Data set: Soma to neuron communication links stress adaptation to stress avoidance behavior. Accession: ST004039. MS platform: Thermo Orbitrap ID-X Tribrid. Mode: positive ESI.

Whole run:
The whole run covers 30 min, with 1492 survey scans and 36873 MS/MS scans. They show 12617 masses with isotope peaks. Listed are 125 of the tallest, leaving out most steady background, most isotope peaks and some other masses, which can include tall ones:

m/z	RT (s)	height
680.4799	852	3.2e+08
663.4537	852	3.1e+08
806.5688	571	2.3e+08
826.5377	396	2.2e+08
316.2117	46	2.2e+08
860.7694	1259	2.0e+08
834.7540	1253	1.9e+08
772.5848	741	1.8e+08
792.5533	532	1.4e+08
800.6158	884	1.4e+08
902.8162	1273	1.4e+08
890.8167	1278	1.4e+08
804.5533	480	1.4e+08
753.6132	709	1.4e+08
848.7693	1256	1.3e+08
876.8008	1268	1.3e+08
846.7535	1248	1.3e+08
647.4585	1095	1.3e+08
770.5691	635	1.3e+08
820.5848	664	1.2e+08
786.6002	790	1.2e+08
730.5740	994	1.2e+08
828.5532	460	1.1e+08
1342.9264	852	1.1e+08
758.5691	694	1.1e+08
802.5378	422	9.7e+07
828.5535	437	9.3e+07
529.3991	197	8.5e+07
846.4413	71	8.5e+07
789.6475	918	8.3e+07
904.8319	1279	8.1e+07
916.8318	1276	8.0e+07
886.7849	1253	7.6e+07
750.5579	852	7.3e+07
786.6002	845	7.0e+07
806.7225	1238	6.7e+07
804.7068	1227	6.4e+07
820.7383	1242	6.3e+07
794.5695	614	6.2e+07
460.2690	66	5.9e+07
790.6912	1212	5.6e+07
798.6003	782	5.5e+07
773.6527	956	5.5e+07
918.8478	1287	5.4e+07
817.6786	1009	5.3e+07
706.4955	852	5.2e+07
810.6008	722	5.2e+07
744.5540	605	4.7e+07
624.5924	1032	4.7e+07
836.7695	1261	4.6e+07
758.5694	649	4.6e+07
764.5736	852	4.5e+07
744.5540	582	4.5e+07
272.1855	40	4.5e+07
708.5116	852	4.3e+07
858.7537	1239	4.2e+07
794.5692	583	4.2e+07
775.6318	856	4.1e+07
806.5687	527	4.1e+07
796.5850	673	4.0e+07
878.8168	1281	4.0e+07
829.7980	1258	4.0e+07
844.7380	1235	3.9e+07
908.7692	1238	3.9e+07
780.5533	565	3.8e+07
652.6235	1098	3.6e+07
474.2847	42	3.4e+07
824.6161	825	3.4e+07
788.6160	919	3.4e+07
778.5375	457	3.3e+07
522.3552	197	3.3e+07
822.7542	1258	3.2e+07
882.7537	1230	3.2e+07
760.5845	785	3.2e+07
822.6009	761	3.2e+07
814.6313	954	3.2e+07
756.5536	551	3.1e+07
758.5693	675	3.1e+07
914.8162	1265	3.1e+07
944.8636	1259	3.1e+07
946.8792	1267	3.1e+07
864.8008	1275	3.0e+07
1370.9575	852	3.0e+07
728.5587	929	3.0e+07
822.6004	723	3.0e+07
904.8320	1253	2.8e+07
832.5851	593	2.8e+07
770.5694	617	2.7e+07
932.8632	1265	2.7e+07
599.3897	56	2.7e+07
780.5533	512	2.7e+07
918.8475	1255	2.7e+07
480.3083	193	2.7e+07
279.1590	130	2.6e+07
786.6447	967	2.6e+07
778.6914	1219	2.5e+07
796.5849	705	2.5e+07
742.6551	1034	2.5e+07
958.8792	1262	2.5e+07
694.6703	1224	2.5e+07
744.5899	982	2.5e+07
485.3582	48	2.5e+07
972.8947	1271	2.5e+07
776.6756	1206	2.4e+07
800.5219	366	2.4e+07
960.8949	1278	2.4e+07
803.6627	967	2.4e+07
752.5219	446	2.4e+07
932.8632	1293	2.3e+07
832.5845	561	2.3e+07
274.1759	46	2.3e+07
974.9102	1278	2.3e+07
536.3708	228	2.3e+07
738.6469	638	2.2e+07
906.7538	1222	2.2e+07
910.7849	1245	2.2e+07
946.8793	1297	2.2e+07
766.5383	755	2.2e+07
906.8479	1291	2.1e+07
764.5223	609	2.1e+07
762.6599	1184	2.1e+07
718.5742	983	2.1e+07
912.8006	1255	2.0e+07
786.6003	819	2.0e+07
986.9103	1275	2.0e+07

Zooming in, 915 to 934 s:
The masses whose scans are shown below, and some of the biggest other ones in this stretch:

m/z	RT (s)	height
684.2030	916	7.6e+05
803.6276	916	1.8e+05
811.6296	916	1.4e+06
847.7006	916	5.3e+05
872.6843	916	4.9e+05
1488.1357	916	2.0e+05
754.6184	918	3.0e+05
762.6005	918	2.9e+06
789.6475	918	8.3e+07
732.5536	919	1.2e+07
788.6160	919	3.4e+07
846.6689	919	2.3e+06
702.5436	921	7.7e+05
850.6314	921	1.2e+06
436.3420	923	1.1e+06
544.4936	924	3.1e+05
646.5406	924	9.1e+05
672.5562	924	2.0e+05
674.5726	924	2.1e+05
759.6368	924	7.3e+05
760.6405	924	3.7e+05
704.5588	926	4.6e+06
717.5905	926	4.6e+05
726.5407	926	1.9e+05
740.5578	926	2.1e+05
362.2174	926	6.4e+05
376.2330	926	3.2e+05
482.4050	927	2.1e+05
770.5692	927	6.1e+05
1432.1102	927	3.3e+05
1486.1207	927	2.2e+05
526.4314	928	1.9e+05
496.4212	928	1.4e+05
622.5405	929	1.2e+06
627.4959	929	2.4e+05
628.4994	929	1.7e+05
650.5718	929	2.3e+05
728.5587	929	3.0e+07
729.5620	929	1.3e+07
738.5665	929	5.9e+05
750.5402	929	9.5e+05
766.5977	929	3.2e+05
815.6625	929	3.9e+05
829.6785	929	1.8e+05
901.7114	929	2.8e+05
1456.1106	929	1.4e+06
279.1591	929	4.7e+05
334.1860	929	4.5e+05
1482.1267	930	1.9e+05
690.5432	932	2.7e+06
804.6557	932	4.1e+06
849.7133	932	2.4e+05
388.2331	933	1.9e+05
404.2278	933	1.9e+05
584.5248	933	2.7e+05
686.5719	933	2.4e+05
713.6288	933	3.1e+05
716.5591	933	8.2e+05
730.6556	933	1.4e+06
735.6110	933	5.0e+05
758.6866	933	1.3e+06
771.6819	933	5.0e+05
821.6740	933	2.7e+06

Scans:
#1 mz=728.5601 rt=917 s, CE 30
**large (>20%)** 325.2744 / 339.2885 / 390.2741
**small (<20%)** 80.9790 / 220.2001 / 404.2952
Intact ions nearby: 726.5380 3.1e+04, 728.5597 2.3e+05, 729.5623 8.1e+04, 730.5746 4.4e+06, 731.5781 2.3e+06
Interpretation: The ion is C41H79NO7P+. Estimated probability 0.97. Class: Glycerophospholipids.
Fragment ions: 339.2885 C21H39O3+

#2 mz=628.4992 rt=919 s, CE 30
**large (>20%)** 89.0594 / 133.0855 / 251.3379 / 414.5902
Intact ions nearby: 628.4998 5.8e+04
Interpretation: [M+NH4]+ of C32H66O10; a weak lead is CCCCCCCCCCCCCCOCCOCCOCCOCCOCCOCCOCCOCCOCCO or something close to it. Estimated probability 0.65. Class: Organooxygen compounds.
Fragment ions: 89.0594 C4H9O2+ | 133.0855 C6H13O3+

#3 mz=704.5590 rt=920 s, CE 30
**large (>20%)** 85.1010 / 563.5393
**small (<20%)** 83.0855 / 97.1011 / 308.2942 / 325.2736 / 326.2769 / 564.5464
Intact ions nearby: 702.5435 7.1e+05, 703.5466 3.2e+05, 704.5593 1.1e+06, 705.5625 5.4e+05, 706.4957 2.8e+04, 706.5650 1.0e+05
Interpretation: The ion is C39H79NO7P+. Estimated probability 0.97. Class: Glycerophospholipids.
Fragment ions: 83.0855 C6H11+ | 85.1010 C6H13+ | 97.1011 C7H13+ | 308.2942 C20H38NO+ | 325.2736 C20H37O3+ | 563.5393 C37H71O3+

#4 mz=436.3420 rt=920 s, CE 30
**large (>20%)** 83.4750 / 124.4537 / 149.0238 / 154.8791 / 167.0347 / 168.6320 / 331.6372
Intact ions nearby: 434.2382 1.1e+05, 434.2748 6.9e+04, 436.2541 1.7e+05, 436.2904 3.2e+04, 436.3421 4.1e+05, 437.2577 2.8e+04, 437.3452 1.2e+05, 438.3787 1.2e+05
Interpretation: The ion is C26H46NO4+.

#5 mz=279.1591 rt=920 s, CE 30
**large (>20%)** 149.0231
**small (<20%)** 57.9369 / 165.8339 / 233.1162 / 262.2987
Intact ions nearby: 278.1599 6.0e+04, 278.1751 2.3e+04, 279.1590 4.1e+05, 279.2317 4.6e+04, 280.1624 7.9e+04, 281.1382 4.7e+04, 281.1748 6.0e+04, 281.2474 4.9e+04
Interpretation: Ion C16H23O4+, likely [M+H]+ of C16H22O4; structure open. Estimated probability 0.76. Class: Benzene and substituted derivatives.
Chance of each structure for C16H22O4 [M+H]+: Dibutyl phthalate, CCCCOC(=O)c1ccccc1C(=O)OCCCC 0.34 | Octyl hydrogen phthalate, CCCCCCCCOC(=O)c1ccccc1C(=O)O 0.05 | Diisobutyl phthalate, CC(C)COC(=O)c1ccccc1C(=O)OCC(C)C 0.05 | something else 0.56
Fragment ions: 149.0231 C8H5O3+ | 233.1162 C14H17O3+ (C2H6O lost)

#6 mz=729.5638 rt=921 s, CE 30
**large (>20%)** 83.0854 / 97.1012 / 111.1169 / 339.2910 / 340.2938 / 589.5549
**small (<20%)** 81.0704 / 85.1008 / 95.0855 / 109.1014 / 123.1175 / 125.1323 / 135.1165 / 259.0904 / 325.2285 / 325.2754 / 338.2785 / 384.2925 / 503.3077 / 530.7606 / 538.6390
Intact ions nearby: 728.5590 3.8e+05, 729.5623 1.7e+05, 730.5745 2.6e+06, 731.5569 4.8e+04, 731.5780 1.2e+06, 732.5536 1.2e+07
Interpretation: Ion formula probably C41H79NO7P+. The selected precursor is its M+1 isotope peak. Estimated probability 0.69.

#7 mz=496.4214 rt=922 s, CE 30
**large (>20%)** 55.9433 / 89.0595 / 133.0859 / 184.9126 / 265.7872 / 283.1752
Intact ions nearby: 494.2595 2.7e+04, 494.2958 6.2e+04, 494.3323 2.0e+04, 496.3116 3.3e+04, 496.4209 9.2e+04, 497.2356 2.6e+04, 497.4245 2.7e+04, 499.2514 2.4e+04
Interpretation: Ion C26H58NO7+, likely [M+NH4]+ of C26H54O7; structure open. Estimated probability 0.92.
Chance of each structure for C26H54O7 [M+NH4]+: 3,6,9,12,15,18-Hexaoxadotriacontan-1-ol, CCCCCCCCCCCCCCOCCOCCOCCOCCOCCOCCO 0.20 | something else 0.80
Fragment ions: 283.1752 C12H27O7+

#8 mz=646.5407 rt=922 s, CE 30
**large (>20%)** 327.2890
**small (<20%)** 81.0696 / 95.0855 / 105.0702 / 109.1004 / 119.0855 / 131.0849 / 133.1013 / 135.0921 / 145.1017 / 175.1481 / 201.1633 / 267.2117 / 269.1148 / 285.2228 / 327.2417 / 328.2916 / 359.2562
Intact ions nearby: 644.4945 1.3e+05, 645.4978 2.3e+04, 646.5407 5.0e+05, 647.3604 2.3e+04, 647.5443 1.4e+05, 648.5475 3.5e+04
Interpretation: Ion C40H72NO5+, likely [M+NH4]+ of C40H68O5; structure open. Estimated probability 0.97. Class: Glycerolipids.
Fragment ions: 81.0696 C6H9+ | 95.0855 C7H11+ | 105.0702 C8H9+ | 109.1004 C8H13+ | 119.0855 C9H11+ | 131.0849 C10H11+ | 133.1013 C10H13+ | 145.1017 C11H13+ | 175.1481 C13H19+ | 201.1633 C15H21+ | 327.2890 C20H39O3+

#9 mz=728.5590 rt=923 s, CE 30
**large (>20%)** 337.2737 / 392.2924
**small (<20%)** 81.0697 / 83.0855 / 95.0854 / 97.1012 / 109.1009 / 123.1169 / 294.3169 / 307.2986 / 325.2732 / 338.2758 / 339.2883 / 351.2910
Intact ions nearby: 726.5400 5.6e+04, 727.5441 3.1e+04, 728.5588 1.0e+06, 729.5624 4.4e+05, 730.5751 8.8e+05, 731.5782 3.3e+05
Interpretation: The ion is C41H79NO7P+. Estimated probability 1.00. Class: Glycerophospholipids.
Fragment ions: 81.0697 C6H9+ | 83.0855 C6H11+ | 95.0854 C7H11+ | 97.1012 C7H13+ | 109.1009 C8H13+ | 123.1169 C9H15+ | 307.2986 C21H39O+ | 325.2732 C20H37O3+ | 337.2737 C21H37O3+ | 339.2883 C21H39O3+ | 392.2924 C20H43NO4P+

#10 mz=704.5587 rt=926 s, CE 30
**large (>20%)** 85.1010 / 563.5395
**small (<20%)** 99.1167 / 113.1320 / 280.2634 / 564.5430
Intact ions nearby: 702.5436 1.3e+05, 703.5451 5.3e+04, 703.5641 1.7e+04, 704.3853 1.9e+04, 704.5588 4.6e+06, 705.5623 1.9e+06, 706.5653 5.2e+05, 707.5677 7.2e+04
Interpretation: The ion is C39H79NO7P+. Estimated probability 0.97. Class: Glycerophospholipids.
Fragment ions: 85.1010 C6H13+ | 99.1167 C7H15+ | 113.1320 C8H17+ | 280.2634 C18H34NO+ | 563.5395 C37H71O3+

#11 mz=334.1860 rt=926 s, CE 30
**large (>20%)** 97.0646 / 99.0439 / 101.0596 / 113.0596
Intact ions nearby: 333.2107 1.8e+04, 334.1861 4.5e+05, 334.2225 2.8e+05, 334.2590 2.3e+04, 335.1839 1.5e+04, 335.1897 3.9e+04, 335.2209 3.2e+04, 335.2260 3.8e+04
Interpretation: The ion is C15H28NO7+. Estimated probability 0.93.
Fragment ions: 97.0646 C6H9O+ | 99.0439 C5H7O2+ | 101.0596 C5H9O2+ | 113.0596 C6H9O2+

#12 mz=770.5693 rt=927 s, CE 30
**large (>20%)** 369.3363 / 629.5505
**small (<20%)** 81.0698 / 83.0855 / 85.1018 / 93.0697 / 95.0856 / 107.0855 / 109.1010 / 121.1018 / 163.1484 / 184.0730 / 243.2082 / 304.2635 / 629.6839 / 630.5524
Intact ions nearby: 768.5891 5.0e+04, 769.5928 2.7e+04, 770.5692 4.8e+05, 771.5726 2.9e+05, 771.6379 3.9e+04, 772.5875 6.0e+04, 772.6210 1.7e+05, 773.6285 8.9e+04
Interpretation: The ion is C43H81NO8P+. Estimated probability 1.00. Class: Glycerophospholipids.
Fragment ions: 81.0698 C6H9+ | 83.0855 C6H11+ | 85.1018 C6H13+ | 93.0697 C7H9+ | 95.0856 C7H11+ | 107.0855 C8H11+ | 109.1010 C8H13+ | 121.1018 C9H13+ | 163.1484 C12H19+ | 184.0730 C5H15NO4P+ | 304.2635 C20H34NO+ | 369.3363 C23H45O3+ | 629.5505 C41H73O4+

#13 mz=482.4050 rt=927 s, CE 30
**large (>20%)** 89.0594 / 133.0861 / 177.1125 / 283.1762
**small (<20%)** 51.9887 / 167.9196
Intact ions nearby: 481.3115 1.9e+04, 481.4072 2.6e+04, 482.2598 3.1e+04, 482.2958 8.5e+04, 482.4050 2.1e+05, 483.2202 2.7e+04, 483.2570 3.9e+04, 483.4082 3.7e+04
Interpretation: Ion C25H56NO7+, likely [M+NH4]+ of C25H52O7; structure open. Estimated probability 0.92. Class: Organooxygen compounds.
Chance of each structure for C25H52O7 [M+NH4]+: CCCCCCCCCCCCCOCCOCCOCCOCCOCCOCCO 0.28 | CCCCCCCCCCCC(C)OCCOCCOCCOCCOCCOCCO (in silico) 0.06 | something else 0.66

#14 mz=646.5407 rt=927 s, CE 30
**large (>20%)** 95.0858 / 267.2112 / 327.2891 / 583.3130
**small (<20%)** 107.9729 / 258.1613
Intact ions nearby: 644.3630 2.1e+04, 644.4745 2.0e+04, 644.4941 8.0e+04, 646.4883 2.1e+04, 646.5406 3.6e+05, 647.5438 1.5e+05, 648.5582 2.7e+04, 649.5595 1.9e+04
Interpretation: Ion formula probably C40H72NO5+.
Fragment ions: 95.0858 C7H11+ | 258.1613 C17H22O2+• | 267.2112 C20H27+ | 327.2891 C20H39O3+

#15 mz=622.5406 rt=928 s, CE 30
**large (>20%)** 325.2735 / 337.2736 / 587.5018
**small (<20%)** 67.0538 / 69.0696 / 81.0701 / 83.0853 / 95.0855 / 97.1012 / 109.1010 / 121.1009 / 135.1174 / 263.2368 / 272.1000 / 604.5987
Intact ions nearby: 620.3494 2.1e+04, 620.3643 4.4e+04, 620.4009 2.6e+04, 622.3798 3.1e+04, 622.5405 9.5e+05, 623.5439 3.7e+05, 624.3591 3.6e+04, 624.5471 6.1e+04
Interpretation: Fragments are those of a diacylglycerol. Mass fits DG 17:1_18:2, C38H68O5, as [M+NH4]+. Chain lengths come from the fragments; sn-positions and double-bond positions are open.
Fragment ions: 67.0538 C5H7+ | 69.0696 C5H9+ | 81.0701 C6H9+ | 83.0853 C6H11+ | 95.0855 C7H11+ | 97.1012 C7H13+ | 109.1010 C8H13+ | 121.1009 C9H13+ | 135.1174 C10H15+ | 263.2368 C18H31O+ | 325.2735 C20H37O3+ | 337.2736 C21H37O3+ | 587.5018 C38H67O4+ (H2O + NH3 lost)

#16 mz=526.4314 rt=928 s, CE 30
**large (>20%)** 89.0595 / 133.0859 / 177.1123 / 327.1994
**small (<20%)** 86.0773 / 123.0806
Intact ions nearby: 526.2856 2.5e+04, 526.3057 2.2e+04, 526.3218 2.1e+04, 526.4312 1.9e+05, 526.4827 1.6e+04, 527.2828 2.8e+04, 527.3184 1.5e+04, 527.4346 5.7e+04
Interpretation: Ion C27H60NO8+, likely [M+NH4]+ of C27H56O8; structure open. Estimated probability 0.97. Class: Organooxygen compounds.
Chance of each structure for C27H56O8 [M+NH4]+: CCCCCCCCCCCCCOCCOCCOCCOCCOCCOCCOCCO 0.19 | CCCCCCCCCCCC(C)OCCOCCOCCOCCOCCOCCOCCO (in silico) 0.10 | something else 0.71
Fragment ions: 123.0806 C8H11O+

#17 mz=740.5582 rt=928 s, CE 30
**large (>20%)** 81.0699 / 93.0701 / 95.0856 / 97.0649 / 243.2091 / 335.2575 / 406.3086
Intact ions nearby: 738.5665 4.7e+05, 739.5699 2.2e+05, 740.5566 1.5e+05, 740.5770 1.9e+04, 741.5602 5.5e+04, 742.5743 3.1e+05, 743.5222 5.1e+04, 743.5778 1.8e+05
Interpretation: The ion is C42H79NO7P+. Estimated probability 0.99. Class: Glycerophospholipids.
Fragment ions: 81.0699 C6H9+ | 93.0701 C7H9+ | 95.0856 C7H11+ | 97.0649 C6H9O+ | 335.2575 C21H35O3+

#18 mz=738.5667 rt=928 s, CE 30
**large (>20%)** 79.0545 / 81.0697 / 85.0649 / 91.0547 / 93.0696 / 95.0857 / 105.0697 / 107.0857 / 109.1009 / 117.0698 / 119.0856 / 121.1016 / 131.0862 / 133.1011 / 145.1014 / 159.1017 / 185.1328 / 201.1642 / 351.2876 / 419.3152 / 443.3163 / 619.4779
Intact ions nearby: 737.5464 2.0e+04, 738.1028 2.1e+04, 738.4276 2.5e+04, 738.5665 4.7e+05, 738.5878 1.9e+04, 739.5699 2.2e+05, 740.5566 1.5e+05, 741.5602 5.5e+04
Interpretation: The ion is C46H76NO6+. Estimated probability 0.97. Class: Glycerolipids.
Fragment ions: 79.0545 C6H7+ | 81.0697 C6H9+ | 85.0649 C5H9O+ | 91.0547 C7H7+ | 93.0696 C7H9+ | 95.0857 C7H11+ | 105.0697 C8H9+ | 107.0857 C8H11+ | 109.1009 C8H13+ | 117.0698 C9H9+ | 119.0856 C9H11+ | 121.1016 C9H13+ | 131.0862 C10H11+ | 133.1011 C10H13+ | 145.1014 C11H13+ | 159.1017 C8H15O3+ | 185.1328 C14H17+ | 201.1642 C15H21+ | 419.3152 C26H43O4+ | 619.4779 C37H65NO6+•

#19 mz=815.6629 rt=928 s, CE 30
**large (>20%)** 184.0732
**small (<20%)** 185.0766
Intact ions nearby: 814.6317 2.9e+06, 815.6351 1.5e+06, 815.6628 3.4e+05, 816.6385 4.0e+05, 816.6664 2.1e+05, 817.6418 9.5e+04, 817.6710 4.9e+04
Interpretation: A weak lead: PC O-38:3, C46H88NO7P, [M+NH4]+. Estimated probability 0.57. The spectrum may be mixed.
Fragment ions: 184.0732 C5H15NO4P+

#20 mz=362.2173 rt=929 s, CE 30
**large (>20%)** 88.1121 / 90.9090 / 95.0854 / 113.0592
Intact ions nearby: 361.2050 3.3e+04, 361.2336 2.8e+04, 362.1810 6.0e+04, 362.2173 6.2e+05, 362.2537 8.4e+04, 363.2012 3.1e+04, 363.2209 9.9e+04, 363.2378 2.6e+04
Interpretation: Ion formula probably C17H32NO7+. A better scan would help confirm this. Estimated probability 0.72.
Fragment ions: 88.1121 C5H14N+ | 95.0854 C7H11+ | 113.0592 C6H9O2+

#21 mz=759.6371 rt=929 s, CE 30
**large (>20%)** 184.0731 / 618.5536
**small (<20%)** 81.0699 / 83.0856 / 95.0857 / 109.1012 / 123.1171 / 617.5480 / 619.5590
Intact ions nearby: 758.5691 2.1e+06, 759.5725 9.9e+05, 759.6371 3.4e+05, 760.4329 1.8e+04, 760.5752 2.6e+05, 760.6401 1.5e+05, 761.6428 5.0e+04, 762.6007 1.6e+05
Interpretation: Ion formula probably C43H88N2O6P+. The spectrum may be mixed.

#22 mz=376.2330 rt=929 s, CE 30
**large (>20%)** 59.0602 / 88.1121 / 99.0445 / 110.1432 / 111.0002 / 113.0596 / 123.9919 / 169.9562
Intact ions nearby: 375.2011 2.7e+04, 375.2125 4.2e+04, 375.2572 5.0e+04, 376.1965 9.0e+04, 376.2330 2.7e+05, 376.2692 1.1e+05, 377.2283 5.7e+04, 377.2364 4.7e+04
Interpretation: Ion formula probably C18H34NO7+. A better scan would help confirm this. Much of the strong signal is not assigned to this ion.

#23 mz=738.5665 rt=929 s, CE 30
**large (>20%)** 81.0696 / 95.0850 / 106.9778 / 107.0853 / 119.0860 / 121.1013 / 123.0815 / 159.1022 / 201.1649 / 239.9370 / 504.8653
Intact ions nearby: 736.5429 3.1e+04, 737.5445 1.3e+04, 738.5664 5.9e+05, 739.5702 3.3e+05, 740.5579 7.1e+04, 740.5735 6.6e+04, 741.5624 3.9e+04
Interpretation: Ion formula probably C46H76NO6+. Estimated probability 0.51.
Chance of each structure for C46H72O6 [M+NH4]+: CCCCCCC12CCC3(C)C(CCC45C(Cc6ccc(CCOC)cc6)OC(O)(CCC34CO)C5C)C1(C)CCC1(C)CCC(C)(C(=O)O)CC12 0.12 | something else 0.88
Fragment ions: 81.0696 C6H9+ | 95.0850 C7H11+ | 107.0853 C8H11+ | 119.0860 C9H11+ | 121.1013 C9H13+ | 159.1022 C8H15O3+

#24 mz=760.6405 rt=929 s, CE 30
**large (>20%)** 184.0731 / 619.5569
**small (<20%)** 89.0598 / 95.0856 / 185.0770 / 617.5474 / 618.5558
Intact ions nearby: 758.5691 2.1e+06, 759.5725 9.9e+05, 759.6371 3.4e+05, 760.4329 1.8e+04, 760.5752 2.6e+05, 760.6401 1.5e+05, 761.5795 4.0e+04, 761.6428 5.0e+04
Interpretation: [M+H]+ of SM 38:1;O2, C43H87N2O6P. The selected precursor is its M+1 isotope peak. Estimated probability 0.93. The spectrum may be mixed.

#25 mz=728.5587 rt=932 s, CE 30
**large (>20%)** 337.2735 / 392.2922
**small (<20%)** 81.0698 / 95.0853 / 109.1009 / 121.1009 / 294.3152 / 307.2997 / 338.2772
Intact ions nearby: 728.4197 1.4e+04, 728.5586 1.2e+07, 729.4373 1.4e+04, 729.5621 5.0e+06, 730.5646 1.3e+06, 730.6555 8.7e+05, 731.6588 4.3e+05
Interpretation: The ion is C41H79NO7P+. Estimated probability 1.00. Class: Glycerophospholipids.
Fragment ions: 81.0698 C6H9+ | 95.0853 C7H11+ | 109.1009 C8H13+ | 121.1009 C9H13+ | 294.3152 C20H40N+ | 307.2997 C21H39O+ | 337.2735 C21H37O3+ | 392.2922 C20H43NO4P+

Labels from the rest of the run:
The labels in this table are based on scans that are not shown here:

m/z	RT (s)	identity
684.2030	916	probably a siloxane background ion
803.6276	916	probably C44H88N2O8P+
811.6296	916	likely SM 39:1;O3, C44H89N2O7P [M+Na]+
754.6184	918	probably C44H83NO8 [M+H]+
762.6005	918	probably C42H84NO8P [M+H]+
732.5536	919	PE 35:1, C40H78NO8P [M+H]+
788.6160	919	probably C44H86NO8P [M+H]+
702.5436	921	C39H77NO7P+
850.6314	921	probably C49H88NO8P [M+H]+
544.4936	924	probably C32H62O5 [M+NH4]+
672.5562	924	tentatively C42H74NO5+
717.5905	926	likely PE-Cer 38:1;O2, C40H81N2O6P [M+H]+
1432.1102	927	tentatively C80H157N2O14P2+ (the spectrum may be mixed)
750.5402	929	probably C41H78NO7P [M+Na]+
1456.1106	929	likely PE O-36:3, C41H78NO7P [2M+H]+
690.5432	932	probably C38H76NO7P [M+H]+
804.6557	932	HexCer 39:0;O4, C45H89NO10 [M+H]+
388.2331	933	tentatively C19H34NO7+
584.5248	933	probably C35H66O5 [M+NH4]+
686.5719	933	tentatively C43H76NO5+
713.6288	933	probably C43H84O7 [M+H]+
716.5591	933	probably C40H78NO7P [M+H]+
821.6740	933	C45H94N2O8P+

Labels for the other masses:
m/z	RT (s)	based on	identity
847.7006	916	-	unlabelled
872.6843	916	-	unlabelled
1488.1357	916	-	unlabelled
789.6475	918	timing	probably [M+H]+ of the molecule that gives 811.6296 (likely SM 39:1;O3)
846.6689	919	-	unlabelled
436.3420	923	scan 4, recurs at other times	probably C26H46NO4+ (perhaps background, or a peak's tail)
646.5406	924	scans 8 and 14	probably C40H68O5 [M+NH4]+
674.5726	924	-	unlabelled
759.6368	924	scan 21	tentatively C43H88N2O6P+ (the spectrum may be mixed)
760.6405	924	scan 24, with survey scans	probably an isotope peak of 759.6368
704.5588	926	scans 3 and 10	C39H79NO7P+
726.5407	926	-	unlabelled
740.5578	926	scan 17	C42H79NO7P+
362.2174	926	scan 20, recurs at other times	tentatively C17H32NO7+ (perhaps background, or a peak's tail)
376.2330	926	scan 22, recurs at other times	tentatively C18H34NO7+ (the spectrum may be mixed) (perhaps background, or a peak's tail)
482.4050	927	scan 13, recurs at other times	probably C25H52O7 [M+NH4]+ (perhaps background, or a peak's tail)
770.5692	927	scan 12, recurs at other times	C43H81NO8P+ (perhaps background, or a peak's tail)
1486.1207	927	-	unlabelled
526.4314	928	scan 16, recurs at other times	probably C27H56O8 [M+NH4]+ (perhaps background, or a peak's tail)
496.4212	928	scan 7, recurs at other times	probably C26H54O7 [M+NH4]+ (perhaps background, or a peak's tail)
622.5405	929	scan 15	DG 17:1_18:2, C38H68O5 [M+NH4]+
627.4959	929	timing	probably [M+Na]+ of the molecule that gives 622.5405 (DG 17:1_18:2)
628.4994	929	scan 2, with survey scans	probably an isotope peak of 627.4959, and not the ion that its scan alone suggests
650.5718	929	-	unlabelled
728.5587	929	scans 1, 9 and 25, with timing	probably [M+H]+ of the molecule that gives 750.5402 (C41H78NO7P)
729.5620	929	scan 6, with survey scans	probably an isotope peak of 728.5587
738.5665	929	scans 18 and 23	C46H76NO6+
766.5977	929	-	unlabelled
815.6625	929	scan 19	tentatively PC O-38:3, C46H88NO7P [M+NH4]+ (the spectrum may be mixed)
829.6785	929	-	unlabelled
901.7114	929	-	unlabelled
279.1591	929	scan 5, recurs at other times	probably C16H22O4 [M+H]+ (perhaps background, or a peak's tail)
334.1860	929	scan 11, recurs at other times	C15H28NO7+ (perhaps background, or a peak's tail)
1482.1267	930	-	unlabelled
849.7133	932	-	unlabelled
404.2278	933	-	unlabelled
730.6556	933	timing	probably [M+NH4]+ of the molecule that gives 713.6288 (C43H84O7)
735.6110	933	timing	probably [M+Na]+ of the molecule that gives 713.6288 (C43H84O7)
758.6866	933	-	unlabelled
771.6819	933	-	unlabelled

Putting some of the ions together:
- At 916 s, 2 masses probably come from one molecule, likely SM 39:1;O3 (C44H89N2O7P): 811.6296 [M+Na]+ and 789.6475 [M+H]+.
- At 929 s, 2 masses probably come from one molecule, DG 17:1_18:2 (C38H68O5): 622.5405 [M+NH4]+ and 627.4959 [M+Na]+.
- At 929 s, 2 masses probably come from one molecule, C41H78NO7P: 750.5402 [M+Na]+ and 728.5587 [M+H]+.
- At 933 s, 3 masses probably come from one molecule, C43H84O7: 713.6288 [M+H]+, 735.6110 [M+Na]+ and 730.6556 [M+NH4]+.